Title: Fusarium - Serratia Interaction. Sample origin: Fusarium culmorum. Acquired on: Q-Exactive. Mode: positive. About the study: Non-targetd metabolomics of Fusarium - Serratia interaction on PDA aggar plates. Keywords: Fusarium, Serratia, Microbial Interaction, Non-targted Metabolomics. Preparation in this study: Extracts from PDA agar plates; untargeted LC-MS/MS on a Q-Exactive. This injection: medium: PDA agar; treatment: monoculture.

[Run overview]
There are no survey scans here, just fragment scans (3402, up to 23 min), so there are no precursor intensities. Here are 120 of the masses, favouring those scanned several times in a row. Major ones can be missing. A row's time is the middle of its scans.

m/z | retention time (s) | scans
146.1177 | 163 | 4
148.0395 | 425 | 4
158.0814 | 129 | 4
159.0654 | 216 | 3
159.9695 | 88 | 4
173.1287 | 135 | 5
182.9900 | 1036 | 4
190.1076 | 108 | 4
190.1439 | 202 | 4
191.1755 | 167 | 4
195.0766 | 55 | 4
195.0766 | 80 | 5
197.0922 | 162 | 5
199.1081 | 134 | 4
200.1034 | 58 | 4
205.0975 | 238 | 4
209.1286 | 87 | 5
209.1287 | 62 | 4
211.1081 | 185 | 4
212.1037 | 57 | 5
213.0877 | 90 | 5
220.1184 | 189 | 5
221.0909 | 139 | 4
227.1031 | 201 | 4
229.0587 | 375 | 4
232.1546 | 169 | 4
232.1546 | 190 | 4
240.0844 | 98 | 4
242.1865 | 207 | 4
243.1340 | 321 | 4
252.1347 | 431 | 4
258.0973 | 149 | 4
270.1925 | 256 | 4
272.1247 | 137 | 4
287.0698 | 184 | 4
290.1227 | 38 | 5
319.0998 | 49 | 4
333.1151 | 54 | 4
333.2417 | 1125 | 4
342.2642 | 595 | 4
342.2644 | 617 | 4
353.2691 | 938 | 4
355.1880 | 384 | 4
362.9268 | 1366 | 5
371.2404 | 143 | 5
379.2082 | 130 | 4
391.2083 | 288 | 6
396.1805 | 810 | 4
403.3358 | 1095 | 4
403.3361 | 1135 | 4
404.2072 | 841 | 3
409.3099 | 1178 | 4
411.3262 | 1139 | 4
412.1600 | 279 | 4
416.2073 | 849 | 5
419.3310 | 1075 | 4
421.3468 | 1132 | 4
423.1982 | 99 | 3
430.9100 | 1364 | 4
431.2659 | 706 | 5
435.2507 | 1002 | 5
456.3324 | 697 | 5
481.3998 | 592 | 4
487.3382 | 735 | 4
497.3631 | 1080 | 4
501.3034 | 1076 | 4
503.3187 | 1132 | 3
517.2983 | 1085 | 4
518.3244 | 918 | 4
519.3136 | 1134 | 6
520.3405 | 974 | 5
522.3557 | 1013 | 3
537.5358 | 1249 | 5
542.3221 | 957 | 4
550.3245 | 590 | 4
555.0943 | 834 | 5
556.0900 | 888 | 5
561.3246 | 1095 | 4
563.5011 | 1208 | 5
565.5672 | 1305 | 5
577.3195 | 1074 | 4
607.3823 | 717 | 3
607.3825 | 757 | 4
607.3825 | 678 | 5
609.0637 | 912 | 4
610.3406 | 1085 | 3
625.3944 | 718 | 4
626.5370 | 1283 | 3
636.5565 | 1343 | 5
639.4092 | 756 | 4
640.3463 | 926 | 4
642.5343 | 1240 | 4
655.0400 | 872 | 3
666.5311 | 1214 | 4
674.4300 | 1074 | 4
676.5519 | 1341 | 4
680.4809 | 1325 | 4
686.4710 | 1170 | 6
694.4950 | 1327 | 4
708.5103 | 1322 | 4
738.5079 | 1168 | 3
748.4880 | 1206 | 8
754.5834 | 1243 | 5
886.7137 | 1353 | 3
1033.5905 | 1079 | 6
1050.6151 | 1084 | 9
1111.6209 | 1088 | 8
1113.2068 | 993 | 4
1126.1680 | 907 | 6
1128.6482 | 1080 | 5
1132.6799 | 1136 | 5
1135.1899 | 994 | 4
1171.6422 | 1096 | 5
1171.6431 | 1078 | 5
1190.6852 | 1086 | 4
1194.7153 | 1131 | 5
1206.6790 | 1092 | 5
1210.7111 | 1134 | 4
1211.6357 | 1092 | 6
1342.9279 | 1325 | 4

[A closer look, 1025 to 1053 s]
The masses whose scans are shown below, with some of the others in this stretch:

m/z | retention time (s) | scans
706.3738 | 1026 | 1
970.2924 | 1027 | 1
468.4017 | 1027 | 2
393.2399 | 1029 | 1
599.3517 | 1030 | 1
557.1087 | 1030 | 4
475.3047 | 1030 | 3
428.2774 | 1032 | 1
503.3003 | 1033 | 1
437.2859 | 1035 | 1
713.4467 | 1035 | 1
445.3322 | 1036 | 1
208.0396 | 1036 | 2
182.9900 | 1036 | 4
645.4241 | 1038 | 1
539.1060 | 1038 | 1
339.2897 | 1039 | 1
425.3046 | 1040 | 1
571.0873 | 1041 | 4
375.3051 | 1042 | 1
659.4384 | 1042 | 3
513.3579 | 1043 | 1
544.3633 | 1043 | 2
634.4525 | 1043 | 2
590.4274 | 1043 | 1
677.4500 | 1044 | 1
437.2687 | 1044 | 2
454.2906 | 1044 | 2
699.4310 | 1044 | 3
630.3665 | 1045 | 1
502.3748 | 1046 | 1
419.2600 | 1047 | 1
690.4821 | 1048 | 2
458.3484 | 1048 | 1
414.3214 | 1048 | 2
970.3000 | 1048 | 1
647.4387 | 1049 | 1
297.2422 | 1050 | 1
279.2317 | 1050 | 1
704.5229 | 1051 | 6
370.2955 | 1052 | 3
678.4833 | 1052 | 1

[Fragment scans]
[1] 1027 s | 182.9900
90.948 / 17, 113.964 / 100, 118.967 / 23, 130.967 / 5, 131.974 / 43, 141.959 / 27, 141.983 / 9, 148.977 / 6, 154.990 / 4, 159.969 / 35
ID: Reads as inorganic or metal-containing ion. (p = 0.80)

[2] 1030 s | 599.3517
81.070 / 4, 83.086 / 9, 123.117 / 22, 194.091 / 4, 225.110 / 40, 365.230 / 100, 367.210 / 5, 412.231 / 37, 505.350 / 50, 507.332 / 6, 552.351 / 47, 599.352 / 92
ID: Fragments with one fitting formula: 123.117 C9H15+, 83.086 C6H11+.

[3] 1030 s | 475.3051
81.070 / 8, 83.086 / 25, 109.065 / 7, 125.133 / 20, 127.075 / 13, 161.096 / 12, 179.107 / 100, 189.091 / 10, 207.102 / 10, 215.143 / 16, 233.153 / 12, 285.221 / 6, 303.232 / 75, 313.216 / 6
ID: The ion is C28H43O6+. (p = 0.94). Likely class: Prenol lipids.
Assigned peaks: 313.216 C21H29O2+ | 303.232 C20H31O2+ | 285.221 C20H29O+ | 233.153 C15H21O2+ | 215.143 C15H19O+ | 207.102 C12H15O3+ | 189.091 C12H13O2+ | 179.107 C11H15O2+ | 161.096 C11H13O+ | 127.075 C7H11O2+ | 125.133 C9H17+ | 109.065 C7H9O+ | 83.086 C6H11+ | 81.070 C6H9+

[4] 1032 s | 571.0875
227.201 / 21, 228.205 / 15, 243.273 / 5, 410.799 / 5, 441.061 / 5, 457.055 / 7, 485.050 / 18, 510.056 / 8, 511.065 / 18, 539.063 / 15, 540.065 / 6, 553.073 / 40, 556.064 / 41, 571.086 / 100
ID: Tentative composition C30H19O12+. (p = 0.74).
Assigned peaks: 571.086 precursor | 556.064 C29H16O12+• | 539.063 C29H15O11+ | 511.065 C28H15O10+ | 457.055 C25H13O9+ | 441.061 C25H13O8+

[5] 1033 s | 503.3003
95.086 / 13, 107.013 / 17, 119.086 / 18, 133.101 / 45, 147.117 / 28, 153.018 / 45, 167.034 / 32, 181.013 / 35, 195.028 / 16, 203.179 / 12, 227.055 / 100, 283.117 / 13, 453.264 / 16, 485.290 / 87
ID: The ion is C29H43O7+. (p = 0.98).
Assigned peaks: 485.290 C29H41O6+ | 453.264 C28H37O5+ | 283.117 C14H19O6+ | 227.055 C10H11O6+ | 203.179 C15H23+ | 195.028 C9H7O5+ | 181.013 C8H5O5+ | 167.034 C8H7O4+ | 153.018 C7H5O4+ | 147.117 C11H15+ | 133.101 C10H13+ | 119.086 C9H11+ | 95.086 C7H11+

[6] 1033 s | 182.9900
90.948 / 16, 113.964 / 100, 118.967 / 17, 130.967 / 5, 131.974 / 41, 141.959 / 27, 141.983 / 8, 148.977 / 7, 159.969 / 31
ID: Reads as inorganic or metal-containing ion. (p = 0.80)

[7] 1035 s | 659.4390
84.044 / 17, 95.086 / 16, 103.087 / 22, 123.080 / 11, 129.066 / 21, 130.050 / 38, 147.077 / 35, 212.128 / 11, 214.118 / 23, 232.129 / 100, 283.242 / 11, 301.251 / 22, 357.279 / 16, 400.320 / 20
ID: Tentatively Fusaristatin A, C=C1NC(=O)C(C)C(CCC(C)C(=O)C=CC(C)=CCCC(C)CCCCCC)OC(=O)C(CCC(N)=O)NC(=O)C(C)CNC1=O or a related isomer (C36H58N4O7, [M+H]+). (p = 0.50).
Assigned peaks: 357.279 C24H37O2+ | 283.242 C21H31+ | 232.129 C9H18N3O4+ | 214.118 C9H16N3O3+ | 212.128 C11H18NO3+ | 147.077 C5H11N2O3+ | 130.050 C5H8NO3+ | 129.066 C5H9N2O2+ | 123.080 C8H11O+ | 103.087 C4H11N2O+ | 95.086 C7H11+ | 84.044 C4H6NO+
Ranked candidates for C36H58N4O7 [M+H]+: Fusaristatin A, C=C1NC(=O)C(C)C(CCC(C)C(=O)C=CC(C)=CCCC(C)CCCCCC)OC(=O)C(CCC(N)=O)NC(=O)C(C)CNC1=O: 0.21 | something else: 0.79

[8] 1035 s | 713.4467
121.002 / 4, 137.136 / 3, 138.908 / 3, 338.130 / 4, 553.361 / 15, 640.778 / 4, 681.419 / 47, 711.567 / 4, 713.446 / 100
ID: Candidate ion formulas, none certain: C38H65O12+, score 0.25. Mass differences fit CH4O to 681.419.

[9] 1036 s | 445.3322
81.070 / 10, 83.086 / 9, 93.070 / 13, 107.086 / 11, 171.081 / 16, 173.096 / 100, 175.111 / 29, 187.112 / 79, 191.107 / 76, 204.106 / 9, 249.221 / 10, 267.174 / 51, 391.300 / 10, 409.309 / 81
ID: Tentative composition C28H45O4+. (p = 0.65).
Assigned peaks: 409.309 C28H41O2+ | 391.300 C28H39O+ | 249.221 C17H29O+ | 191.107 C12H15O2+ | 187.112 C13H15O+ | 175.111 C12H15O+ | 173.096 C12H13O+ | 171.081 C12H11O+ | 107.086 C8H11+ | 93.070 C7H9+ | 83.086 C6H11+ | 81.070 C6H9+
Ranked candidates for C28H44O4 [M+H]+: Strophasterol B, CC(C)C(C)CC1CCC(C2(C)CCC3=C(C2=O)C(O)C2OC24CC(O)CCC34C)C1C: 0.08 | CCCC(C)C1OC1C(C)C1CCC2C1(C)CCC1C23C=CC2(CC(O)CCC12C)OO3: 0.04 | something else: 0.88

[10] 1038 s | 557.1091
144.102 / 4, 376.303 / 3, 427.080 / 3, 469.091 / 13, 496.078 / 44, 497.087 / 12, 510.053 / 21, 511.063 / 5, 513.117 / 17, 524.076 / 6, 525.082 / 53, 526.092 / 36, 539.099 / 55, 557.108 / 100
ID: Ion C30H21O11+, likely [M+H]+ of C30H20O11; structure open. (p = 0.70).
Assigned peaks: 557.108 precursor | 539.099 C30H19O10+ | 526.092 C29H18O10+• | 525.082 C29H17O10+ | 524.076 C29H16O10+• | 513.117 C29H21O9+ | 497.087 C28H17O9+ | 496.078 C28H16O9+• | 469.091 C27H17O8+ | 427.080 C25H15O7+

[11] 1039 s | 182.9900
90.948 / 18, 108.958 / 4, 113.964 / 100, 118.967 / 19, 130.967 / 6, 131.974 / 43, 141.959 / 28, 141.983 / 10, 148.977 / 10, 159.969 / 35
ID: Reads as inorganic or metal-containing ion. (p = 0.80)

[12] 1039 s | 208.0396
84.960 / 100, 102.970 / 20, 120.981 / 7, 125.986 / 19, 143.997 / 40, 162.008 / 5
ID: Probably not a sample metabolite as such: calcium adduct ion, CaC7H10N3O2+. (p = 0.80)

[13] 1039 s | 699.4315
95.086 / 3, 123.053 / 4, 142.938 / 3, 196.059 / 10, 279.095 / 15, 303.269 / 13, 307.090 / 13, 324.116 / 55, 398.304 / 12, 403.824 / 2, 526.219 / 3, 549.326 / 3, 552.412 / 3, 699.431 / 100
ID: Tentative composition C36H60N4NaO8+. This ion alone may not settle the call. (p = 0.71).
Assigned peaks: 699.431 precursor | 324.116 C12H19N3NaO6+ | 303.269 C21H35O+ | 196.059 C7H11NNaO4+ | 123.053 C4H8N2NaO+ | 95.086 C7H11+

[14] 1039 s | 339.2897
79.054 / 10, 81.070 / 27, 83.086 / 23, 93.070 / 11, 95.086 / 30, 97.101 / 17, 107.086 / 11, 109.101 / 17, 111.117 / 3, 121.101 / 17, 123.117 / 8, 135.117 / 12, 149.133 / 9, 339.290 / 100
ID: The ion is C21H39O3+. May be an in-source fragment. (p = 1.00).
Assigned peaks: 339.290 precursor | 149.133 C11H17+ | 135.117 C10H15+ | 123.117 C9H15+ | 121.101 C9H13+ | 111.117 C8H15+ | 109.101 C8H13+ | 107.086 C8H11+ | 97.101 C7H13+ | 95.086 C7H11+ | 93.070 C7H9+ | 83.086 C6H11+ | 81.070 C6H9+ | 79.054 C6H7+

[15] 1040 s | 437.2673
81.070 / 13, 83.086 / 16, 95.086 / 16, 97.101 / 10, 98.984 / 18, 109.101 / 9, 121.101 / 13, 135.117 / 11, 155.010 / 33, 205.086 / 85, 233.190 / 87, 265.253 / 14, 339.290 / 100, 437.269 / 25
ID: Level 3: C21H41O7P | [M+H]+ | LPA 18:1 or isomer. Double-bond position and branching are not determined.
Assigned peaks: 437.269 precursor | 339.290 C21H39O3+ | 265.253 C18H33O+ | 233.190 C16H25O+ | 205.086 C12H13O3+ | 155.010 C3H8O5P+ | 135.117 C10H15+ | 121.101 C9H13+ | 109.101 C8H13+ | 98.984 H4O4P+ | 97.101 C7H13+ | 95.086 C7H11+ | 83.086 C6H11+ | 81.070 C6H9+

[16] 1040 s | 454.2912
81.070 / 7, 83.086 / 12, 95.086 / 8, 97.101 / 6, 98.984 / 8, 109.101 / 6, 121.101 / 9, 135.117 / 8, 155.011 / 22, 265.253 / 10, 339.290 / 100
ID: The ion is C21H45NO7P+.

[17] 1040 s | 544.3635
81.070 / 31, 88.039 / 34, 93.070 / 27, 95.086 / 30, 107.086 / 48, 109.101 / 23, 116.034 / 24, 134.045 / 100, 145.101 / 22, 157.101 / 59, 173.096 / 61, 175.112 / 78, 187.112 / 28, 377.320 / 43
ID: Ion C32H50NO6+, likely [M+H]+ of C32H49NO6; structure open. (p = 0.90).
Assigned peaks: 377.320 C28H41+ | 187.112 C13H15O+ | 175.112 C12H15O+ | 173.096 C12H13O+ | 157.101 C12H13+ | 145.101 C11H13+ | 134.045 C4H8NO4+ | 116.034 C4H6NO3+ | 109.101 C8H13+ | 107.086 C8H11+ | 95.086 C7H11+ | 93.070 C7H9+ | 88.039 C3H6NO2+ | 81.070 C6H9+

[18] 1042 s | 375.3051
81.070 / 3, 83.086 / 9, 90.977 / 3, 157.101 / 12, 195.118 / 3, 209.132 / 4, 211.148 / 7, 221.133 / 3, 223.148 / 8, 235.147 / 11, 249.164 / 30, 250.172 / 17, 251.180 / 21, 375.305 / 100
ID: The ion is C28H39+. (p = 0.95).
Assigned peaks: 375.305 precursor | 251.180 C19H23+ | 250.172 C19H22+• | 249.164 C19H21+ | 235.147 C18H19+ | 223.148 C17H19+ | 221.133 C17H17+ | 211.148 C16H19+ | 209.132 C16H17+ | 195.118 C15H15+ | 157.101 C12H13+ | 83.086 C6H11+ | 81.070 C6H9+

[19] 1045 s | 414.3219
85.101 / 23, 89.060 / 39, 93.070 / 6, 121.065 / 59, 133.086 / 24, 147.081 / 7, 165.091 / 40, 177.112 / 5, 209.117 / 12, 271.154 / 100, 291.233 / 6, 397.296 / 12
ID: Ion C23H44NO5+, likely [M+NH4]+ of C23H40O5; structure open. (p = 1.00).
Assigned peaks: 397.296 C23H41O5+ | 271.154 C14H23O5+ | 209.117 C12H17O3+ | 165.091 C10H13O2+ | 147.081 C10H11O+ | 121.065 C8H9O+ | 93.070 C7H9+ | 85.101 C6H13+

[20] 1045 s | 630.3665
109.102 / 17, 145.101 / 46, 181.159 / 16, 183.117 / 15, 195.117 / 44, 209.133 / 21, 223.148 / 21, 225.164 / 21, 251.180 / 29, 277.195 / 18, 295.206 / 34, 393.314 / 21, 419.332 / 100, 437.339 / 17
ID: Fragments with one fitting formula: 145.101 C11H13+, 109.102 C8H13+.

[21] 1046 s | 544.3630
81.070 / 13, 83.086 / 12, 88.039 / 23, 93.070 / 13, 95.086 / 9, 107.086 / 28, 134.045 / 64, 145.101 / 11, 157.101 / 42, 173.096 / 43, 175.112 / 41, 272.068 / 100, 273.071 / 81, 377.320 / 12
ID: Tentative composition C32H50NO6+. (p = 0.53).
Assigned peaks: 377.320 C28H41+ | 272.068 C15H12O5+• | 175.112 C12H15O+ | 173.096 C12H13O+ | 157.101 C12H13+ | 145.101 C11H13+ | 134.045 C4H8NO4+ | 107.086 C8H11+ | 95.086 C7H11+ | 93.070 C7H9+ | 88.039 C3H6NO2+ | 83.086 C6H11+ | 81.070 C6H9+
Ranked candidates for C32H46O6 [M+NH4]+: leptomycin A, CC(C=CC1OC(=O)C=CC1C)=CC(C)CC=CC(C)=CC(C)C(=O)C(C)C(O)C(C)CC(C)=CC(=O)O: 0.19 | CCC(C=CC1CC=CC(=O)O1)=CC(C)CC=CC(C)=CC(C)C(=O)C(C)C(O)C(C)CC(C)=CC(=O)O: 0.09 | something else: 0.72

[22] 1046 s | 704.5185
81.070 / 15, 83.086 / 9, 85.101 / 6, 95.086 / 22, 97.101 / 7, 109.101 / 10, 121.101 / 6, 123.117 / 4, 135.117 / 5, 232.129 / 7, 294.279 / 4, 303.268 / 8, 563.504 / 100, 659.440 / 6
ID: The ion is C38H75NO8P+. (p = 1.00). Likely class: Glycerophospholipids.
Assigned peaks: 563.504 C36H67O4+ | 303.268 C21H35O+ | 294.279 C19H36NO+ | 135.117 C10H15+ | 123.117 C9H15+ | 121.101 C9H13+ | 109.101 C8H13+ | 97.101 C7H13+ | 95.086 C7H11+ | 85.101 C6H13+ | 83.086 C6H11+ | 81.070 C6H9+

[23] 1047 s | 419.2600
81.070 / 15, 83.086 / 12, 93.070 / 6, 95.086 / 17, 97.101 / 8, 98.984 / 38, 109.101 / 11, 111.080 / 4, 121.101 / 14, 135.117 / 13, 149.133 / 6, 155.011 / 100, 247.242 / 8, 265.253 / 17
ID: Comes out with scan 15, and the two masses fit one molecule, C21H41O7P, as [M+H]+ there and [M+H-H2O]+ here. Without that clue: Fragments with one fitting formula: 149.133 C11H17+, 135.117 C10H15+, 121.101 C9H13+, 109.101 C8H13+, 97.101 C7H13+, 95.086 C7H11+, 93.070 C7H9+, 83.086 C6H11+, 81.070 C6H9+.

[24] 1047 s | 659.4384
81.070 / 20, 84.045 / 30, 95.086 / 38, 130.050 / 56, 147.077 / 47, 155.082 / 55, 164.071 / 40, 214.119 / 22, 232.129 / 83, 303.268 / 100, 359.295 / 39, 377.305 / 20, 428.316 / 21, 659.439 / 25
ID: Tentatively Fusaristatin A, C=C1NC(=O)C(C)C(CCC(C)C(=O)C=CC(C)=CCCC(C)CCCCCC)OC(=O)C(CCC(N)=O)NC(=O)C(C)CNC1=O or a related isomer (C36H58N4O7, [M+H]+). (p = 0.69).
Assigned peaks: 659.439 precursor | 428.316 C27H42NO3+ | 377.305 C24H41O3+ | 359.295 C24H39O2+ | 303.268 C21H35O+ | 232.129 C9H18N3O4+ | 214.119 C9H16N3O3+ | 164.071 C9H10NO2+ | 155.082 C7H11N2O2+ | 147.077 C5H11N2O3+ | 130.050 C5H8NO3+ | 95.086 C7H11+ | 84.045 C4H6NO+ | 81.070 C6H9+

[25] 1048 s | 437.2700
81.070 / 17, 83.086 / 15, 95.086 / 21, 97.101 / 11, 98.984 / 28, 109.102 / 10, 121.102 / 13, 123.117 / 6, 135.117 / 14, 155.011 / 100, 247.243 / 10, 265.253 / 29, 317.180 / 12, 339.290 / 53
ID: Fragments with one fitting formula: 135.117 C10H15+, 123.117 C9H15+, 121.102 C9H13+, 109.102 C8H13+, 97.101 C7H13+, 95.086 C7H11+, 83.086 C6H11+, 81.070 C6H9+.

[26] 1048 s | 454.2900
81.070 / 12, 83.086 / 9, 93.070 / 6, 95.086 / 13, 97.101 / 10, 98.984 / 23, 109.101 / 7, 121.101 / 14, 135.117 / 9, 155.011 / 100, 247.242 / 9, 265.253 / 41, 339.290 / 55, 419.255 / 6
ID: Ion C21H45NO7P+, likely [M+NH4]+ of C21H41O7P; structure open. (p = 0.94). Likely class: Glycerophospholipids.
Assigned peaks: 419.255 C21H40O6P+ | 265.253 C18H33O+ | 247.242 C18H31+ | 155.011 C3H8O5P+ | 135.117 C10H15+ | 121.101 C9H13+ | 109.101 C8H13+ | 98.984 H4O4P+ | 97.101 C7H13+ | 95.086 C7H11+ | 93.070 C7H9+ | 83.086 C6H11+ | 81.070 C6H9+

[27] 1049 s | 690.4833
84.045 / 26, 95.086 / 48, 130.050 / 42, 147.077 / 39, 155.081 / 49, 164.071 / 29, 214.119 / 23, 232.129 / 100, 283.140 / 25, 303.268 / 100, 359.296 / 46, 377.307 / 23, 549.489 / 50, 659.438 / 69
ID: Fragments with one fitting formula: 147.077 C5H11N2O3+, 130.050 C5H8NO3+, 95.086 C7H11+, 84.045 C4H6NO+. Possible markers: 84.045 (glutamate or glutamine fragment).

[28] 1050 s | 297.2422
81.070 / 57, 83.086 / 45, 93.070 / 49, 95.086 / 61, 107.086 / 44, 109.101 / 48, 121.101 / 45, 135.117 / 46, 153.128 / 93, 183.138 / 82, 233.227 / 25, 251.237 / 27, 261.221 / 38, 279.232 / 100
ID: The ion is C18H33O3+. (p = 1.00).
Assigned peaks: 279.232 C18H31O2+ | 261.221 C18H29O+ | 251.237 C17H31O+ | 233.227 C17H29+ | 183.138 C11H19O2+ | 153.128 C10H17O+ | 135.117 C10H15+ | 121.101 C9H13+ | 109.101 C8H13+ | 107.086 C8H11+ | 95.086 C7H11+ | 93.070 C7H9+ | 83.086 C6H11+ | 81.070 C6H9+

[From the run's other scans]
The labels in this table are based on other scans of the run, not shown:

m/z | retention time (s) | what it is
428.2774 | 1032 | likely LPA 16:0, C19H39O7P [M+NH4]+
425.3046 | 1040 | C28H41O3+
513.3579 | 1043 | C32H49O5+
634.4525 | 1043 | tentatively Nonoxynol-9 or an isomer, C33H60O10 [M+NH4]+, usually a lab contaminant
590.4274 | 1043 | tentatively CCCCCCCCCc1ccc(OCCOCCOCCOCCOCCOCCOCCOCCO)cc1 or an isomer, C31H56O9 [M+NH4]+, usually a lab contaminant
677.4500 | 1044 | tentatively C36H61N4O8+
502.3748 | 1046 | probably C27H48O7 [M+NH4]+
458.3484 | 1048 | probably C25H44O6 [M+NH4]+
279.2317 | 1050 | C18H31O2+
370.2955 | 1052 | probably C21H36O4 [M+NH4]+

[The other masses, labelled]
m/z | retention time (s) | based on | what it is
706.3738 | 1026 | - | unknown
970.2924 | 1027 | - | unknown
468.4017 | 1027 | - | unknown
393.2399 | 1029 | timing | probably [M+H-H2O]+ of the molecule that gives 428.2774 (likely LPA 16:0)
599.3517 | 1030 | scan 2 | unknown
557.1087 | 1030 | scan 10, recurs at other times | probably C30H20O11 [M+H]+ (perhaps background, or a peak's tail)
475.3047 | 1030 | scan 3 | C28H43O6+
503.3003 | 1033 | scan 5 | C29H43O7+
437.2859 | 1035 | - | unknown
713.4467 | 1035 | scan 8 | unknown
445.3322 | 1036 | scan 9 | tentatively C28H45O4+
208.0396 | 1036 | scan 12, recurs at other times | probably a calcium adduct ion (perhaps background, or a peak's tail)
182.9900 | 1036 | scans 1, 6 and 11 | probably an inorganic or metal-containing ion
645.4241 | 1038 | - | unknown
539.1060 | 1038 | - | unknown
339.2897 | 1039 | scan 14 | C21H39O3+
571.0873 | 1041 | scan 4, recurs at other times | tentatively C30H19O12+ (perhaps background, or a peak's tail)
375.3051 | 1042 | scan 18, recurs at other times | C28H39+ (perhaps background, or a peak's tail)
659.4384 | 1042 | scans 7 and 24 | tentatively Fusaristatin A or an isomer, C36H58N4O7 [M+H]+
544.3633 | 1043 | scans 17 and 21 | probably C32H49NO6 [M+H]+
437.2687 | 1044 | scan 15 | tentatively LPA 18:1 or an isomer, C21H41O7P [M+H]+
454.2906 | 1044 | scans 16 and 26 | probably C21H41O7P [M+NH4]+
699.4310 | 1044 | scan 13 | tentatively C36H60N4NaO8+
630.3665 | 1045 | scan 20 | unknown
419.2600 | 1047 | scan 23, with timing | probably [M+H-H2O]+ of the molecule that gives 437.2687 (tentatively LPA 18:1 or an isomer)
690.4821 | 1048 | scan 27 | unknown
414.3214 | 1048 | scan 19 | probably C23H40O5 [M+NH4]+
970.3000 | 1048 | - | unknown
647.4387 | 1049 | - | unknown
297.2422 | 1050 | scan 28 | C18H33O3+
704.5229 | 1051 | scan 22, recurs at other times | C38H75NO8P+ (perhaps background, or a peak's tail)
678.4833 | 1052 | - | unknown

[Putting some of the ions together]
- At 1032 s, 2 masses probably come from one molecule, likely LPA 16:0 (C19H39O7P): 428.2774 [M+NH4]+ and 393.2399 [M+H-H2O]+.
- At 1044 s, 2 masses probably come from one molecule, tentatively LPA 18:1 or an isomer (C21H41O7P): 437.2687 [M+H]+ and 419.2600 [M+H-H2O]+.